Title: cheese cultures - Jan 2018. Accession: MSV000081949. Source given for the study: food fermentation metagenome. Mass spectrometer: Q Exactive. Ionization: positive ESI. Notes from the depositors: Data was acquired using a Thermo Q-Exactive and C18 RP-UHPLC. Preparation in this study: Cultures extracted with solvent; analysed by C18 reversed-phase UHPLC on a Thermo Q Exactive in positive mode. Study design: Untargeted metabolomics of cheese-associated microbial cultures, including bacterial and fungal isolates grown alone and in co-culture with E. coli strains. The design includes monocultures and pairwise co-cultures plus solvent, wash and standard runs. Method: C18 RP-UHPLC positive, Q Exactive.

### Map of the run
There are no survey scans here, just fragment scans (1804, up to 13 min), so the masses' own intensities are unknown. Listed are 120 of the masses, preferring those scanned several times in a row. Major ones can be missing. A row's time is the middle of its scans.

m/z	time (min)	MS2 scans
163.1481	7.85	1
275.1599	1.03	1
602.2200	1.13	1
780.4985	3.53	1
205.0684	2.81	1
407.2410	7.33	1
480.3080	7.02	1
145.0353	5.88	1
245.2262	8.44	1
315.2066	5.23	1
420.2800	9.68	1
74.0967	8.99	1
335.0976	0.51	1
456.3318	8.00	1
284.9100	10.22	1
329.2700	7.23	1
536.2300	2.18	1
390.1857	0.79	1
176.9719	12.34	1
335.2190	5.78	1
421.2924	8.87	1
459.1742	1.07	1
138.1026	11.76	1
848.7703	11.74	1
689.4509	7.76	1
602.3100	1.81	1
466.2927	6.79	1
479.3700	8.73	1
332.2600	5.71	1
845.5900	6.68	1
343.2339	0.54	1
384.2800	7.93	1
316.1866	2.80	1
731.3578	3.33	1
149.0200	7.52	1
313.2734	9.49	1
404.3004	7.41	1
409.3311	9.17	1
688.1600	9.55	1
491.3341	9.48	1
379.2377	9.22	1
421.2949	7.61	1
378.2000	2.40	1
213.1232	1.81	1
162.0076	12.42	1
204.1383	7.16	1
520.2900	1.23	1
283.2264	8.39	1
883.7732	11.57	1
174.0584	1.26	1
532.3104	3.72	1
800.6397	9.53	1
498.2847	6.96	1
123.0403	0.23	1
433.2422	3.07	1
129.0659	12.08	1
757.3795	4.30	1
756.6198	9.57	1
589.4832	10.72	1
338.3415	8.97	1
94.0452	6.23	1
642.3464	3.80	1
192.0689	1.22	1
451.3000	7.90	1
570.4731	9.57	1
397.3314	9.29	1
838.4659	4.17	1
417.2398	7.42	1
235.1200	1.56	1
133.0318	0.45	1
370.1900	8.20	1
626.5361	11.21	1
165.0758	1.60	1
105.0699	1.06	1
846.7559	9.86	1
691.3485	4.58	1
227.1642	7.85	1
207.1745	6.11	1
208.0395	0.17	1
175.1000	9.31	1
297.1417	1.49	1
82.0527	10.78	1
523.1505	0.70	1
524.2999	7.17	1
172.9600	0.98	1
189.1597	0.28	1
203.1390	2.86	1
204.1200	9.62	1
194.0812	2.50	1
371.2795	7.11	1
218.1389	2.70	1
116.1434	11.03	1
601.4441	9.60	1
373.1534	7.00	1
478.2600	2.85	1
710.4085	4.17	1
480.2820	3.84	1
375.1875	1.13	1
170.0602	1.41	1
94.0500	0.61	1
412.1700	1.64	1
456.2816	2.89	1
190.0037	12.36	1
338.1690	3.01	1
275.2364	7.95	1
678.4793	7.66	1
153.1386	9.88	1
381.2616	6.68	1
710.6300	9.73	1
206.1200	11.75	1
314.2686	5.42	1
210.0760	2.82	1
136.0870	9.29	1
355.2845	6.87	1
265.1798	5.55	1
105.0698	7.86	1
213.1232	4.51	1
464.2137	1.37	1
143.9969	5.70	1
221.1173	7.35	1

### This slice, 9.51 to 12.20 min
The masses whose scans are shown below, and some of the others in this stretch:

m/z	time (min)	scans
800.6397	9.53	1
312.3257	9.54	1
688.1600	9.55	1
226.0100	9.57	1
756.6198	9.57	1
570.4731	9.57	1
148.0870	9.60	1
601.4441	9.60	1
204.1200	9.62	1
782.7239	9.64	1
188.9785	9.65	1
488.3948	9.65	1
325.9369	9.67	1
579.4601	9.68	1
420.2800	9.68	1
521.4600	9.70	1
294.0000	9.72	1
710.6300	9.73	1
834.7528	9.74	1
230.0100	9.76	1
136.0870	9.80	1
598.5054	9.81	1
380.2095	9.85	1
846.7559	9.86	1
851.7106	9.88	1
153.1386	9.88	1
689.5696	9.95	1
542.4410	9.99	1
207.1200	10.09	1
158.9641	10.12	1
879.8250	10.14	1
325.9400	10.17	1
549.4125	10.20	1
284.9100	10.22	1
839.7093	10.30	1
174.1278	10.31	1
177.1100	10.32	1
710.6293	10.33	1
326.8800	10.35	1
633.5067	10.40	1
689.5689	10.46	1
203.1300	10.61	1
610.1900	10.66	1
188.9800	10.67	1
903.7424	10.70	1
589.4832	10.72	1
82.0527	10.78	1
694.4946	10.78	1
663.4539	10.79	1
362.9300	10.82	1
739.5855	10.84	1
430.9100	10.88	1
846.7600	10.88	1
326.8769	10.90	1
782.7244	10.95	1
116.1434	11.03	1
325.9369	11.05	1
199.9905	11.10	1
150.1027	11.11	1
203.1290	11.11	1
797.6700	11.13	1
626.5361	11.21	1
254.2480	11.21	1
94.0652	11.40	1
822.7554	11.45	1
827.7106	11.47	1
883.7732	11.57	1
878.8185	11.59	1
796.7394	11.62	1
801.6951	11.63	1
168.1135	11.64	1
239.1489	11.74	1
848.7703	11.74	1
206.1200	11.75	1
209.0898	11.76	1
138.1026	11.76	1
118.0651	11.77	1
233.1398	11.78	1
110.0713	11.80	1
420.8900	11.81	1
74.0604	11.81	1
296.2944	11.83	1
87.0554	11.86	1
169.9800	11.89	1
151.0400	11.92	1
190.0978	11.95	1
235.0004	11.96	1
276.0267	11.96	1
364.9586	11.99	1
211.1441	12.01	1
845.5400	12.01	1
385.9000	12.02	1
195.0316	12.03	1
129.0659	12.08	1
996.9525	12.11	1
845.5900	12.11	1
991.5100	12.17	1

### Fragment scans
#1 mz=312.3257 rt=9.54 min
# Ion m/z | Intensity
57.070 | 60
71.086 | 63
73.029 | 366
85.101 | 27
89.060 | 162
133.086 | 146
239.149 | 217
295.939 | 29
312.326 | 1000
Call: By mass alone: 89.060 C4H9O2+, 85.101 C6H13+, 73.029 C3H5O2+, 71.086 C5H11+, 57.070 C4H9+. Possible markers: 89.060 (polyethylene glycol unit). No confident formula. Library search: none.

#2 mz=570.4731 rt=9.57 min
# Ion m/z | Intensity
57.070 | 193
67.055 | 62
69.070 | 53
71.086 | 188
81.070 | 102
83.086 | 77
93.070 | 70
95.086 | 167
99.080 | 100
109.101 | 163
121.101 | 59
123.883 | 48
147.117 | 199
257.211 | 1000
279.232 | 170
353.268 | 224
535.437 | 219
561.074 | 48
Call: Ion formula probably C33H64NO6+.
Peak formulas, by exact mass: 57.070 = C4H9+; 67.055 = C5H7+; 69.070 = C5H9+; 71.086 = C5H11+; 81.070 = C6H9+; 83.086 = C6H11+; 93.070 = C7H9+; 95.086 = C7H11+; 99.080 = C6H11O+; 109.101 = C8H13+; 121.101 = C9H13+; 147.117 = C11H15+; 257.211 = C15H29O3+; 279.232 = C18H31O2+; 353.268 = C21H37O4+; 535.437 = C33H59O5+ loss of H2O + NH3

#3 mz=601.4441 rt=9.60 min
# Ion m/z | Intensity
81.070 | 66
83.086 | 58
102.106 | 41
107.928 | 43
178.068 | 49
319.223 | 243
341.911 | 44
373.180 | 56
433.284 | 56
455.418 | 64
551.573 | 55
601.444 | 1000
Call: By mass alone: 83.086 C6H11+, 81.070 C6H9+. No confident formula. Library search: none.

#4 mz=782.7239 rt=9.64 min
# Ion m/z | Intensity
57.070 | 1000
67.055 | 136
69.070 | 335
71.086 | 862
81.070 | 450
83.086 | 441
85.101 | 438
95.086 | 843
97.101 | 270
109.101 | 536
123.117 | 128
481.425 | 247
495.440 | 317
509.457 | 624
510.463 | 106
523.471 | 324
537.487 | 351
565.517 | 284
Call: triacylglycerol; TG 45:0; C48H92O6; [M+NH4]+.
Peak formulas, by exact mass: 57.070 = C4H9+; 67.055 = C5H7+; 69.070 = C5H9+; 71.086 = C5H11+; 81.070 = C6H9+; 83.086 = C6H11+; 85.101 = C6H13+; 95.086 = C7H11+; 97.101 = C7H13+; 109.101 = C8H13+; 123.117 = C9H15+; 481.425 = C30H57O4+; 495.440 = C31H59O4+; 509.457 = C32H61O4+; 523.471 = C33H63O4+; 537.487 = C34H65O4+

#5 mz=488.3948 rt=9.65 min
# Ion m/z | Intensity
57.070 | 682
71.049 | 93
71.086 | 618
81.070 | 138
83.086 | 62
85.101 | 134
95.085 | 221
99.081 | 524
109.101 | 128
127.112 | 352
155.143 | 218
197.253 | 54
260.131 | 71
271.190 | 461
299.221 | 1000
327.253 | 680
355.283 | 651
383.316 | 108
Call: Ion formula C27H54NO6+; adduct and structure open. Estimated probability 1.00. Likely class: Glycerolipids.
Peak formulas, by exact mass: 57.070 = C4H9+; 71.049 = C4H7O+; 71.086 = C5H11+; 81.070 = C6H9+; 83.086 = C6H11+; 85.101 = C6H13+; 95.085 = C7H11+; 99.081 = C6H11O+; 109.101 = C8H13+; 127.112 = C8H15O+; 155.143 = C10H19O+; 271.190 = C15H27O4+; 299.221 = C17H31O4+; 327.253 = C19H35O4+; 355.283 = C21H39O4+; 383.316 = C23H43O4+

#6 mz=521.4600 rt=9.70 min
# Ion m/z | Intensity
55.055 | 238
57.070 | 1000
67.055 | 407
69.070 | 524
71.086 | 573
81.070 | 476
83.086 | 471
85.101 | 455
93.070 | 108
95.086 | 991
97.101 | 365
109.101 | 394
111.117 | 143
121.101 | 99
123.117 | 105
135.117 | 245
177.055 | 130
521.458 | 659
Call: By mass alone: 135.117 C10H15+, 123.117 C9H15+, 121.101 C9H13+, 111.117 C8H15+, 109.101 C8H13+, 97.101 C7H13+, 95.086 C7H11+, 93.070 C7H9+, 85.101 C6H13+, 83.086 C6H11+, 81.070 C6H9+, 71.086 C5H11+, 69.070 C5H9+, 67.055 C5H7+, 57.070 C4H9+, 55.055 C4H7+. No confident formula. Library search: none.

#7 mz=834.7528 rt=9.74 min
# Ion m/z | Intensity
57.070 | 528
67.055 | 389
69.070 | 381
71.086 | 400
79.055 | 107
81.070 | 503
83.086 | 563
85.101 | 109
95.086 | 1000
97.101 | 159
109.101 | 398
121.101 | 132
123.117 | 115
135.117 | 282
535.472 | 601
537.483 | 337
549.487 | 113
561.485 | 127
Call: Likely formula C52H96O6 ([M+NH4]+, ion C52H100NO6+). Estimated probability 0.95. Likely class: Glycerolipids.
Peak formulas, by exact mass: 57.070 = C4H9+; 67.055 = C5H7+; 69.070 = C5H9+; 71.086 = C5H11+; 79.055 = C6H7+; 81.070 = C6H9+; 83.086 = C6H11+; 85.101 = C6H13+; 95.086 = C7H11+; 97.101 = C7H13+; 109.101 = C8H13+; 121.101 = C9H13+; 123.117 = C9H15+; 135.117 = C10H15+; 535.472 = C34H63O4+; 549.487 = C35H65O4+

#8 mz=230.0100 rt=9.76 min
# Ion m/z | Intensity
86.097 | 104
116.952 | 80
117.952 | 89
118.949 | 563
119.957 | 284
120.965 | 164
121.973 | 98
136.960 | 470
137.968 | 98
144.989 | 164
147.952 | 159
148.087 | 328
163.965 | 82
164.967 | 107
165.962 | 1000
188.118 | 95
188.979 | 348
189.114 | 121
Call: Reads as inorganic or metal-containing ion. Estimated probability 0.80.

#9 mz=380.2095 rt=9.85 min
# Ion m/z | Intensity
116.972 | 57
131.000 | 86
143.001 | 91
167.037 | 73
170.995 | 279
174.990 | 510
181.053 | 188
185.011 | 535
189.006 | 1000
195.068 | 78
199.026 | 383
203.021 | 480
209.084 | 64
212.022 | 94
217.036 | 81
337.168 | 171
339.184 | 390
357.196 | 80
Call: Reads as metal adduct ion. Estimated probability 0.87.

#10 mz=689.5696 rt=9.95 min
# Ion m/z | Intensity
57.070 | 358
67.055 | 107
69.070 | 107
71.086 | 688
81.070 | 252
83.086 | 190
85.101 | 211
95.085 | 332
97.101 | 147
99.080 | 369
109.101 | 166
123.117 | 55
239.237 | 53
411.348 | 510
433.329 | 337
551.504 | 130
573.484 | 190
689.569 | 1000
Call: Likely formula C41H78O6 ([M+Na]+, ion C41H78NaO6+). Estimated probability 0.97. Likely class: Glycerolipids.
Peak formulas, by exact mass: 57.070 = C4H9+; 67.055 = C5H7+; 69.070 = C5H9+; 71.086 = C5H11+; 81.070 = C6H9+; 83.086 = C6H11+; 85.101 = C6H13+; 95.085 = C7H11+; 97.101 = C7H13+; 99.080 = C6H11O+; 109.101 = C8H13+; 123.117 = C9H15+; 239.237 = C16H31O+; 411.348 = C25H47O4+; 433.329 = C25H46NaO4+; 551.504 = C35H67O4+; 573.484 = C35H66NaO4+; 689.569 = C41H78NaO6+ (precursor)

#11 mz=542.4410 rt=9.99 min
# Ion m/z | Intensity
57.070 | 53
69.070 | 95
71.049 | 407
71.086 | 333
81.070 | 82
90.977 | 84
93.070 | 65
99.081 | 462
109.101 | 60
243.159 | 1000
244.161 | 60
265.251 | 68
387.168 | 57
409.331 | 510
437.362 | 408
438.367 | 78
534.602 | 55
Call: Ion formula C31H60NO6+; adduct and structure open. Estimated probability 1.00. Likely class: Glycerolipids.
Peak formulas, by exact mass: 57.070 = C4H9+; 69.070 = C5H9+; 71.049 = C4H7O+; 71.086 = C5H11+; 81.070 = C6H9+; 93.070 = C7H9+; 99.081 = C6H11O+; 109.101 = C8H13+; 243.159 = C13H23O4+; 409.331 = C25H45O4+; 437.362 = C27H49O4+

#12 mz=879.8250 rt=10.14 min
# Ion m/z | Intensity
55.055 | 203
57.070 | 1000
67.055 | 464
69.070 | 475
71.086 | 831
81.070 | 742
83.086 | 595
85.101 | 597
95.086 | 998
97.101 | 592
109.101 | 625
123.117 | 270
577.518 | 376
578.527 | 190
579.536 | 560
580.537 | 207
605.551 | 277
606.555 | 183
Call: By mass alone: 123.117 C9H15+, 109.101 C8H13+, 97.101 C7H13+, 95.086 C7H11+, 85.101 C6H13+, 83.086 C6H11+, 81.070 C6H9+, 71.086 C5H11+, 69.070 C5H9+, 67.055 C5H7+, 57.070 C4H9+, 55.055 C4H7+. No confident formula. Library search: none.

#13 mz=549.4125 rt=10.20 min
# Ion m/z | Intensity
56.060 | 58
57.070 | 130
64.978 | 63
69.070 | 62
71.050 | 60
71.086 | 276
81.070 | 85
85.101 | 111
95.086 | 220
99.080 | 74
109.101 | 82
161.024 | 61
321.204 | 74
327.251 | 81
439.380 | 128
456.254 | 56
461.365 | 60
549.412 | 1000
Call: Ion formula probably C31H58NaO6+.
Peak formulas, by exact mass: 57.070 = C4H9+; 69.070 = C5H9+; 71.050 = C4H7O+; 71.086 = C5H11+; 81.070 = C6H9+; 85.101 = C6H13+; 95.086 = C7H11+; 99.080 = C6H11O+; 109.101 = C8H13+; 321.204 = C17H30NaO4+; 327.251 = C17H36NaO4+; 439.380 = C27H51O4+; 549.412 = C31H58NaO6+ (precursor)

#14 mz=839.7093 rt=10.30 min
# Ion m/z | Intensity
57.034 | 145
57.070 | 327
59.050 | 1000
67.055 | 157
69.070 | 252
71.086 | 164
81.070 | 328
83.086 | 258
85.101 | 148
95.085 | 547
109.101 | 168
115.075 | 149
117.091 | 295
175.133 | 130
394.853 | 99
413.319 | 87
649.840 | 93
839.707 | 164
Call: By mass alone: 117.091 C6H13O2+, 115.075 C6H11O2+, 109.101 C8H13+, 95.085 C7H11+, 85.101 C6H13+, 83.086 C6H11+, 81.070 C6H9+, 71.086 C5H11+, 69.070 C5H9+, 67.055 C5H7+, 59.050 C3H7O+, 57.070 C4H9+, 57.034 C3H5O+. No confident formula. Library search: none.

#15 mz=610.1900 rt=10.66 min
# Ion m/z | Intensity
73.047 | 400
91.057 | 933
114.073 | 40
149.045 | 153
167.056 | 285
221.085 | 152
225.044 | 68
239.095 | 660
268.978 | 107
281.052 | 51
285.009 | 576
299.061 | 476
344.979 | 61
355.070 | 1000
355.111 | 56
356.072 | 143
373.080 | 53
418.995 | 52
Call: Reads as siloxane background ion. Estimated probability 0.95.

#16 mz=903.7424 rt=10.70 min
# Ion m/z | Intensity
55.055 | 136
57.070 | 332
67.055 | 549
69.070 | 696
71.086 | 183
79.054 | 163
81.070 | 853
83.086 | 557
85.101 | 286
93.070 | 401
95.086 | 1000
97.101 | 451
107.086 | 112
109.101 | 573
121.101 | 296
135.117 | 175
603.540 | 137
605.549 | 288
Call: Likely formula C57H100O6 ([M+Na]+, ion C57H100NaO6+). Estimated probability 0.87. Likely class: Glycerolipids.
Peak formulas, by exact mass: 55.055 = C4H7+; 57.070 = C4H9+; 67.055 = C5H7+; 69.070 = C5H9+; 71.086 = C5H11+; 79.054 = C6H7+; 81.070 = C6H9+; 83.086 = C6H11+; 85.101 = C6H13+; 93.070 = C7H9+; 95.086 = C7H11+; 97.101 = C7H13+; 107.086 = C8H11+; 109.101 = C8H13+; 121.101 = C9H13+; 135.117 = C10H15+

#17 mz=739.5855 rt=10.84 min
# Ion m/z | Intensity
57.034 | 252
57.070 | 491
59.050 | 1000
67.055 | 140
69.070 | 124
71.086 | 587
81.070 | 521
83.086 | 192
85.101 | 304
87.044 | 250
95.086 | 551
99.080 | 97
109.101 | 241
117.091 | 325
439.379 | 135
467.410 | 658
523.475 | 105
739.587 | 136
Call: Likely formula C45H80O6 ([M+Na]+, ion C45H80NaO6+). Estimated probability 0.77. Likely class: Glycerolipids.
Peak formulas, by exact mass: 57.034 = C3H5O+; 57.070 = C4H9+; 59.050 = C3H7O+; 67.055 = C5H7+; 69.070 = C5H9+; 71.086 = C5H11+; 81.070 = C6H9+; 83.086 = C6H11+; 85.101 = C6H13+; 87.044 = C4H7O2+; 95.086 = C7H11+; 99.080 = C6H11O+; 109.101 = C8H13+; 117.091 = C6H13O2+; 439.379 = C27H51O4+; 467.410 = C29H55O4+; 739.587 = C45H80NaO6+ (precursor)

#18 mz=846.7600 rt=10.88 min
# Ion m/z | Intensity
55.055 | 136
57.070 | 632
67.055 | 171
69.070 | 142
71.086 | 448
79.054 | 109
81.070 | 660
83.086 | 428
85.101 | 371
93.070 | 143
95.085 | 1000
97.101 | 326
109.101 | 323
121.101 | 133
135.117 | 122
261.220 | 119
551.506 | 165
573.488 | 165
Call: By mass alone: 135.117 C10H15+, 121.101 C9H13+, 109.101 C8H13+, 97.101 C7H13+, 95.085 C7H11+, 93.070 C7H9+, 85.101 C6H13+, 83.086 C6H11+, 81.070 C6H9+, 79.054 C6H7+, 71.086 C5H11+, 69.070 C5H9+, 67.055 C5H7+, 57.070 C4H9+, 55.055 C4H7+. No confident formula. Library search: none.

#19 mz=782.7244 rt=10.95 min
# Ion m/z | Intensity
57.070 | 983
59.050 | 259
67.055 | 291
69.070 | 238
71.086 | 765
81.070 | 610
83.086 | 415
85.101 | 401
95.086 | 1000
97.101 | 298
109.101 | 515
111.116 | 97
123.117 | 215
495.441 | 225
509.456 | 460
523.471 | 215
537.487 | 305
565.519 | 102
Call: [M+NH4]+ of TG 45:0, C48H92O6 (rule-based lipid annotation).
Peak formulas, by exact mass: 57.070 = C4H9+; 59.050 = C3H7O+; 67.055 = C5H7+; 69.070 = C5H9+; 71.086 = C5H11+; 81.070 = C6H9+; 83.086 = C6H11+; 85.101 = C6H13+; 95.086 = C7H11+; 97.101 = C7H13+; 109.101 = C8H13+; 111.116 = C8H15+; 123.117 = C9H15+; 495.441 = C31H59O4+; 509.456 = C32H61O4+; 523.471 = C33H63O4+; 537.487 = C34H65O4+; 565.519 = C36H69O4+

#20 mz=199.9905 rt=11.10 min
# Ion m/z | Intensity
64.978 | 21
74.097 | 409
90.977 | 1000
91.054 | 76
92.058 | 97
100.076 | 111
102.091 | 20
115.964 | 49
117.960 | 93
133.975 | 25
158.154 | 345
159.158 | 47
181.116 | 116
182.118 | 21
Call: Reads as inorganic or metal-containing ion. Estimated probability 0.80.

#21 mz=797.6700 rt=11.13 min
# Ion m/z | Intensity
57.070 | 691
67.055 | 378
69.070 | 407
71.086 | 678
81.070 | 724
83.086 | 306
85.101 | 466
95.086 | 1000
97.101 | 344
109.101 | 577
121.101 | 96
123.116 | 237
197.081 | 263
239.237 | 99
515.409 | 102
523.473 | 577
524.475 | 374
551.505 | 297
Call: By mass alone: 123.116 C9H15+, 121.101 C9H13+, 109.101 C8H13+, 97.101 C7H13+, 95.086 C7H11+, 85.101 C6H13+, 83.086 C6H11+, 81.070 C6H9+, 71.086 C5H11+, 69.070 C5H9+, 67.055 C5H7+, 57.070 C4H9+. No confident formula. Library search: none.

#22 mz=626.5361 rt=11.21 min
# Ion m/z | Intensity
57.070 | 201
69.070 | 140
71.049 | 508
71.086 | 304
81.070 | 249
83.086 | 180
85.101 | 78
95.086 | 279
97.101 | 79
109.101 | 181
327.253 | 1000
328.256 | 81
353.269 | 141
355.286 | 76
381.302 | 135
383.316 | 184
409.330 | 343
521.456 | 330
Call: Likely formula C37H68O6 ([M+NH4]+, ion C37H72NO6+). Estimated probability 0.97. Likely class: Glycerolipids.
Peak formulas, by exact mass: 57.070 = C4H9+; 69.070 = C5H9+; 71.049 = C4H7O+; 71.086 = C5H11+; 81.070 = C6H9+; 83.086 = C6H11+; 85.101 = C6H13+; 95.086 = C7H11+; 97.101 = C7H13+; 109.101 = C8H13+; 327.253 = C19H35O4+; 353.269 = C21H37O4+; 381.302 = C23H41O4+; 383.316 = C23H43O4+; 409.330 = C25H45O4+; 521.456 = C33H61O4+

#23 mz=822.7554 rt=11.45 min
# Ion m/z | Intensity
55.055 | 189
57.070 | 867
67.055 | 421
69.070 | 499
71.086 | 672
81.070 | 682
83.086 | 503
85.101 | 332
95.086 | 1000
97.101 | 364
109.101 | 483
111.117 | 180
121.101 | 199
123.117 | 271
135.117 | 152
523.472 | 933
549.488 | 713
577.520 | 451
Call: Level 3: TG 48:1 | C51H96O6 | [M+NH4]+.
Peak formulas, by exact mass: 55.055 = C4H7+; 57.070 = C4H9+; 67.055 = C5H7+; 69.070 = C5H9+; 71.086 = C5H11+; 81.070 = C6H9+; 83.086 = C6H11+; 85.101 = C6H13+; 95.086 = C7H11+; 97.101 = C7H13+; 109.101 = C8H13+; 111.117 = C8H15+; 121.101 = C9H13+; 123.117 = C9H15+; 135.117 = C10H15+; 523.472 = C33H63O4+; 549.488 = C35H65O4+; 577.520 = C37H69O4+

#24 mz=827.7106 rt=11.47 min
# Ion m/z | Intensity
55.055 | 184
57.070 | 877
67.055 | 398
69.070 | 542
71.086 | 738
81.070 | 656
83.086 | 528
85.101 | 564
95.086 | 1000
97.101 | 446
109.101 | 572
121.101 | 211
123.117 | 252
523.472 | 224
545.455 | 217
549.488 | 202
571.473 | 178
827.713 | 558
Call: Elutes with scan 23, and together they fit one molecule, C51H96O6, as [M+NH4]+ there and [M+Na]+ here. That would make the ion C51H96NaO6+.
Peak formulas, by exact mass: 55.055 = C4H7+; 57.070 = C4H9+; 67.055 = C5H7+; 69.070 = C5H9+; 71.086 = C5H11+; 81.070 = C6H9+; 83.086 = C6H11+; 85.101 = C6H13+; 95.086 = C7H11+; 97.101 = C7H13+; 109.101 = C8H13+; 121.101 = C9H13+; 123.117 = C9H15+; 549.488 = C35H65O4+; 827.713 = C51H96NaO6+ (precursor)

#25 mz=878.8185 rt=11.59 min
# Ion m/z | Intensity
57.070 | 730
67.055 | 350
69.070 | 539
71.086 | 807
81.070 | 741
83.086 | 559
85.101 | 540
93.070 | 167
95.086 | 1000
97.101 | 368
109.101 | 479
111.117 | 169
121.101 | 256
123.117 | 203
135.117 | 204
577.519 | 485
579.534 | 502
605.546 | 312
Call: Likely formula C55H104O6 ([M+NH4]+, ion C55H108NO6+). Estimated probability 0.98. Likely class: Glycerolipids.
Peak formulas, by exact mass: 57.070 = C4H9+; 67.055 = C5H7+; 69.070 = C5H9+; 71.086 = C5H11+; 81.070 = C6H9+; 83.086 = C6H11+; 85.101 = C6H13+; 93.070 = C7H9+; 95.086 = C7H11+; 97.101 = C7H13+; 109.101 = C8H13+; 111.117 = C8H15+; 121.101 = C9H13+; 123.117 = C9H15+; 135.117 = C10H15+; 577.519 = C37H69O4+; 579.534 = C37H71O4+

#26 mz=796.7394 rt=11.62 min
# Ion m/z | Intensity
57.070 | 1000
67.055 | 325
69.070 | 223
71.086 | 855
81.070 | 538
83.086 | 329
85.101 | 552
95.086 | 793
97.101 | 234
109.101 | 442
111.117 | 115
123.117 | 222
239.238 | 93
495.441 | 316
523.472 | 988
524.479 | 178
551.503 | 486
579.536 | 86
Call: [M+NH4]+ of TG 46:0, C49H94O6 (rule-based lipid annotation).
Peak formulas, by exact mass: 57.070 = C4H9+; 67.055 = C5H7+; 69.070 = C5H9+; 71.086 = C5H11+; 81.070 = C6H9+; 83.086 = C6H11+; 85.101 = C6H13+; 95.086 = C7H11+; 97.101 = C7H13+; 109.101 = C8H13+; 111.117 = C8H15+; 123.117 = C9H15+; 239.238 = C16H31O+; 495.441 = C31H59O4+; 523.472 = C33H63O4+; 551.503 = C35H67O4+; 579.536 = C37H71O4+

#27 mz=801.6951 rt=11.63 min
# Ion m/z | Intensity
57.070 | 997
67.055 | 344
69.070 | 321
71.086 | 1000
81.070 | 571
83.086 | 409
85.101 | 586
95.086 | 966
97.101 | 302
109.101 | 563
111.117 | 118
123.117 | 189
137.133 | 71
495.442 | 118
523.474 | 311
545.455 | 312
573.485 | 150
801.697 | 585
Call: Elutes with scan 26, and the two masses fit one molecule, C49H94O6, as [M+NH4]+ there and [M+Na]+ here. That would make the ion C49H94NaO6+.
Peak formulas, by exact mass: 57.070 = C4H9+; 67.055 = C5H7+; 69.070 = C5H9+; 71.086 = C5H11+; 81.070 = C6H9+; 83.086 = C6H11+; 85.101 = C6H13+; 95.086 = C7H11+; 97.101 = C7H13+; 109.101 = C8H13+; 111.117 = C8H15+; 123.117 = C9H15+; 137.133 = C10H17+; 495.442 = C31H59O4+; 523.474 = C33H63O4+; 545.455 = C33H62NaO4+; 573.485 = C35H66NaO4+; 801.697 = C49H94NaO6+ (precursor)

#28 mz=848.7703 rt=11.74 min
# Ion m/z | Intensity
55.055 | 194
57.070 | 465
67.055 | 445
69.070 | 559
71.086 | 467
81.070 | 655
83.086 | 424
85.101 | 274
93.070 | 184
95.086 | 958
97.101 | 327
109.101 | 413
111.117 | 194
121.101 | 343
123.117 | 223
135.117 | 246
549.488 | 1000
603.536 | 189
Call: Level 3: TG 50:2 | C53H98O6 | [M+NH4]+. Only the total of carbons and double bonds is known.
Peak formulas, by exact mass: 55.055 = C4H7+; 57.070 = C4H9+; 67.055 = C5H7+; 69.070 = C5H9+; 71.086 = C5H11+; 81.070 = C6H9+; 83.086 = C6H11+; 85.101 = C6H13+; 93.070 = C7H9+; 95.086 = C7H11+; 97.101 = C7H13+; 109.101 = C8H13+; 111.117 = C8H15+; 121.101 = C9H13+; 123.117 = C9H15+; 135.117 = C10H15+; 549.488 = C35H65O4+; 603.536 = C39H71O4+

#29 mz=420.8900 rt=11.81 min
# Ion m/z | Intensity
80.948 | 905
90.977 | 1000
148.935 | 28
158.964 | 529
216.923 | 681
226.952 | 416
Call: Reads as inorganic or metal-containing ion. Estimated probability 0.80.

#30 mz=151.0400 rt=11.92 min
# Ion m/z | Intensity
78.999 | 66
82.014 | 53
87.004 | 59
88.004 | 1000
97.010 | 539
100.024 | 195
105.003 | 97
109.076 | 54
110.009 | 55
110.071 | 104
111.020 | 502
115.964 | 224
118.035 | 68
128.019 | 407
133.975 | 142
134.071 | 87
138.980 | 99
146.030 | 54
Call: No confident formula. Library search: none.

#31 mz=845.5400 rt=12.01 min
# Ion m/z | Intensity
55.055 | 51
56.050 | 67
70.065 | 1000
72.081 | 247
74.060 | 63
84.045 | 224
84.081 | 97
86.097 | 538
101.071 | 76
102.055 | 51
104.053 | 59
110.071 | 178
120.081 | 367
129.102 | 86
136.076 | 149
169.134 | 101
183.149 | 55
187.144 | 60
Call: By mass alone: 169.134 C9H17N2O+, 136.076 C8H10NO+, 129.102 C6H13N2O+, 120.081 C8H10N+, 110.071 C5H8N3+, 102.055 C4H8NO2+, 101.071 C4H9N2O+, 86.097 C5H12N+, 84.081 C5H10N+, 84.045 C4H6NO+, 74.060 C3H8NO+, 72.081 C4H10N+, 70.065 C4H8N+, 56.050 C3H6N+, 55.055 C4H7+. Possible markers: 120.081 (phenylalanine immonium), 110.071 (histidine immonium), 86.097 (leucine or isoleucine immonium). No confident formula. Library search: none.

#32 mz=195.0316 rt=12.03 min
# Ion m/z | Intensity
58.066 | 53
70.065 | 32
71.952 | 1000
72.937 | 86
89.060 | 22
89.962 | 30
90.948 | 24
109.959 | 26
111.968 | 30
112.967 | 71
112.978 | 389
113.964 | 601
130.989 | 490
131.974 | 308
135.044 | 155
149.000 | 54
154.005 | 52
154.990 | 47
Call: Reads as inorganic or metal-containing ion. Estimated probability 0.80.

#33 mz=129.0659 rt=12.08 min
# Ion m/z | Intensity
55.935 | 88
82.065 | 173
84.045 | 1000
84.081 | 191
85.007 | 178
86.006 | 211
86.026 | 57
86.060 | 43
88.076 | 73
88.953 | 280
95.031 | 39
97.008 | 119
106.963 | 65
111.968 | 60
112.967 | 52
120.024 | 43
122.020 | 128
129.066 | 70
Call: Ion formula C5H9N2O2+; adduct and structure open.

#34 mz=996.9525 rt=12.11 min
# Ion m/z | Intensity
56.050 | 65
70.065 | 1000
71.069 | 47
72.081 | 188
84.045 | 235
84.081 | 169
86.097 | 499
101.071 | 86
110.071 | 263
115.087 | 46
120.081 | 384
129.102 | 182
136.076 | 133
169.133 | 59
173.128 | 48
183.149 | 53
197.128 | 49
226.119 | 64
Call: By mass alone: 169.133 C9H17N2O+, 136.076 C8H10NO+, 129.102 C6H13N2O+, 120.081 C8H10N+, 110.071 C5H8N3+, 101.071 C4H9N2O+, 86.097 C5H12N+, 84.081 C5H10N+, 84.045 C4H6NO+, 72.081 C4H10N+, 70.065 C4H8N+, 56.050 C3H6N+. Possible markers: 120.081 (phenylalanine immonium), 110.071 (histidine immonium), 86.097 (leucine or isoleucine immonium). No confident formula. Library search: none.

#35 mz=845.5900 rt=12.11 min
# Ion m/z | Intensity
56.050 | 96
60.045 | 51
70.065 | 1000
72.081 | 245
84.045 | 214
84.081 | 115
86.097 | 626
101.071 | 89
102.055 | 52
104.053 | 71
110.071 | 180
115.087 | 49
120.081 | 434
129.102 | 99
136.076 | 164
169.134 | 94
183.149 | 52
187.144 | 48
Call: By mass alone: 169.134 C9H17N2O+, 136.076 C8H10NO+, 129.102 C6H13N2O+, 120.081 C8H10N+, 110.071 C5H8N3+, 102.055 C4H8NO2+, 101.071 C4H9N2O+, 86.097 C5H12N+, 84.081 C5H10N+, 84.045 C4H6NO+, 72.081 C4H10N+, 70.065 C4H8N+, 60.045 C2H6NO+, 56.050 C3H6N+. Possible markers: 136.076 (tyrosine immonium), 120.081 (phenylalanine immonium), 110.071 (histidine immonium). No confident formula. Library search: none.

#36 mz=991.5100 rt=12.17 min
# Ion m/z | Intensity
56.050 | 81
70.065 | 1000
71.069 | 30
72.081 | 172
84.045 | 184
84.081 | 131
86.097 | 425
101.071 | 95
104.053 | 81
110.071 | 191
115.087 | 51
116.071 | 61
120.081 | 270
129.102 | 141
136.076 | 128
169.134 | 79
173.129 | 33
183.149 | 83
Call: By mass alone: 169.134 C9H17N2O+, 136.076 C8H10NO+, 129.102 C6H13N2O+, 120.081 C8H10N+, 116.071 C5H10NO2+, 115.087 C5H11N2O+, 110.071 C5H8N3+, 101.071 C4H9N2O+, 86.097 C5H12N+, 84.081 C5H10N+, 84.045 C4H6NO+, 72.081 C4H10N+, 70.065 C4H8N+, 56.050 C3H6N+. Possible markers: 120.081 (phenylalanine immonium), 110.071 (histidine immonium), 86.097 (leucine or isoleucine immonium). No confident formula. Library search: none.

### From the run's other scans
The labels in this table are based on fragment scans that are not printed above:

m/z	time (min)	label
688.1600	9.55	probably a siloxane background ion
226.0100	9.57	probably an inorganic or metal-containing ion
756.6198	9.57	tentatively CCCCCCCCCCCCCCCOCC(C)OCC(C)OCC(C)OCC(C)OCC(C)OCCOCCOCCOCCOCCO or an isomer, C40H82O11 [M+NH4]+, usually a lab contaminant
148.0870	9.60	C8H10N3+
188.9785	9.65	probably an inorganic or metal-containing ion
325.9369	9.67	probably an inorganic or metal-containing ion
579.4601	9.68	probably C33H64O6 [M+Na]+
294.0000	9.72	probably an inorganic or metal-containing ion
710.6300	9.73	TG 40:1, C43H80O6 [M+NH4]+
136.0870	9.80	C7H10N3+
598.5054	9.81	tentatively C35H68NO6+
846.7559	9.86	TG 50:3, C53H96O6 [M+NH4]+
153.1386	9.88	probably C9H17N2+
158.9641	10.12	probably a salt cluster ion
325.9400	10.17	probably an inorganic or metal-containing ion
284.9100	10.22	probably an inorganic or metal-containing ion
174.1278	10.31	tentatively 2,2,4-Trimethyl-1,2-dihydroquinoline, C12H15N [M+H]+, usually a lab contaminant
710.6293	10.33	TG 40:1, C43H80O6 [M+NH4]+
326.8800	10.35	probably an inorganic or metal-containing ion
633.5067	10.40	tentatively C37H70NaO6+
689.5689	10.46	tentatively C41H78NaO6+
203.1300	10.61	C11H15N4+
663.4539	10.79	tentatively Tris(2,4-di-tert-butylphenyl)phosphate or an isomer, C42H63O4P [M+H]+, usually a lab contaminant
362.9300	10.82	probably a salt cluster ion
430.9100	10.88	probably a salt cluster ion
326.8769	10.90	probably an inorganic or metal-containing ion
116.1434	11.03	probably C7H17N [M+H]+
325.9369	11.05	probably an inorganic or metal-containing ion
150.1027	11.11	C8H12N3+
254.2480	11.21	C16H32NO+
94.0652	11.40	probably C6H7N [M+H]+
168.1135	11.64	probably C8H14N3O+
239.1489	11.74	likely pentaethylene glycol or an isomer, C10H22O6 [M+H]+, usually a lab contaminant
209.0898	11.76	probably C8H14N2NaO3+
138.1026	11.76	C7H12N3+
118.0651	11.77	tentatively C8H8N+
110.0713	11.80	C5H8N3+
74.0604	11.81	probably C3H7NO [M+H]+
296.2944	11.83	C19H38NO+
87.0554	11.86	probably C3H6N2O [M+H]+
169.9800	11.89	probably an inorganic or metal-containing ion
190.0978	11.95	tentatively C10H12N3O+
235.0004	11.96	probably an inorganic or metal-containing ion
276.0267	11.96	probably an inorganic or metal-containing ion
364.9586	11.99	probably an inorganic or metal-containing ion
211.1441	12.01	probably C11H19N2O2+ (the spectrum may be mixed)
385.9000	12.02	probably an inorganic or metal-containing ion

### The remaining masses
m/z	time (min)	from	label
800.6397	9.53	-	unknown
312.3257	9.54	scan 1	unknown
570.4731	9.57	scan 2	tentatively C33H64NO6+
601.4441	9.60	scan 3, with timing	probably [M+2Na-H]+ of the molecule that gives 579.4601 (C33H64O6)
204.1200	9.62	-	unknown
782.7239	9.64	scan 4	TG 45:0, C48H92O6 [M+NH4]+
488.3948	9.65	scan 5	C27H54NO6+
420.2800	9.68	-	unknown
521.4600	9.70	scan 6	unknown
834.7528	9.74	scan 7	probably C52H96O6 [M+NH4]+
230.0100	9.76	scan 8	probably an inorganic or metal-containing ion
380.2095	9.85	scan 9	probably a metal adduct ion
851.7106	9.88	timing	probably [M+Na]+ of the molecule that gives 846.7559 (TG 50:3)
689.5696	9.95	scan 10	probably C41H78O6 [M+Na]+
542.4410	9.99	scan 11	C31H60NO6+
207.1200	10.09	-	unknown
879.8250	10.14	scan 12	unknown
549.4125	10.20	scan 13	tentatively C31H58NaO6+
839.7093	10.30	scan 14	unknown
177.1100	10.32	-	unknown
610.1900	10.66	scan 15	probably a siloxane background ion
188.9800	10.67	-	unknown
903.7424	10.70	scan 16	probably C57H100O6 [M+Na]+
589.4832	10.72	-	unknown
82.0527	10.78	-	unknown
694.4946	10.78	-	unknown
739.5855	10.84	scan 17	probably C45H80O6 [M+Na]+
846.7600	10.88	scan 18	unknown
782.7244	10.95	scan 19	TG 45:0, C48H92O6 [M+NH4]+
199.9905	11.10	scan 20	probably an inorganic or metal-containing ion
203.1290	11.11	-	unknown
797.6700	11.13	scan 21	unknown
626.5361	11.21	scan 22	probably C37H68O6 [M+NH4]+
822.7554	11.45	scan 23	TG 48:1, C51H96O6 [M+NH4]+
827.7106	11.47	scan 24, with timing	probably [M+Na]+ of the molecule that gives 822.7554 (TG 48:1)
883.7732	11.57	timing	probably [M+Na]+ of the molecule that gives 878.8185 (C55H104O6)
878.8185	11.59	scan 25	probably C55H104O6 [M+NH4]+
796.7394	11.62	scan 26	TG 46:0, C49H94O6 [M+NH4]+
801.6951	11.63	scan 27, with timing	probably [M+Na]+ of the molecule that gives 796.7394 (TG 46:0)
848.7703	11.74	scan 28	TG 50:2, C53H98O6 [M+NH4]+
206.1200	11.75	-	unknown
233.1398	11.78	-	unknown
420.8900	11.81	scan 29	probably an inorganic or metal-containing ion
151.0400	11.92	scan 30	unknown
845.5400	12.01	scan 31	unknown
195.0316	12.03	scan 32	probably an inorganic or metal-containing ion
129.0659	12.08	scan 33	probably C5H9N2O2+
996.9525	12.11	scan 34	unknown
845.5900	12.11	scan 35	unknown
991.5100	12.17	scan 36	unknown

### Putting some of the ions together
- At 9.68 min, 2 masses probably come from one molecule, C33H64O6: 579.4601 [M+Na]+ and 601.4441 [M+2Na-H]+.
- At 9.86 min, 2 masses probably come from one molecule, TG 50:3 (C53H96O6): 846.7559 [M+NH4]+ and 851.7106 [M+Na]+.
- At 11.45 min, 2 masses probably come from one molecule, TG 48:1 (C51H96O6): 822.7554 [M+NH4]+ and 827.7106 [M+Na]+.
- At 11.59 min, 2 masses probably come from one molecule, C55H104O6: 878.8185 [M+NH4]+ and 883.7732 [M+Na]+.
- At 11.62 min, 2 masses probably come from one molecule, TG 46:0 (C49H94O6): 796.7394 [M+NH4]+ and 801.6951 [M+Na]+.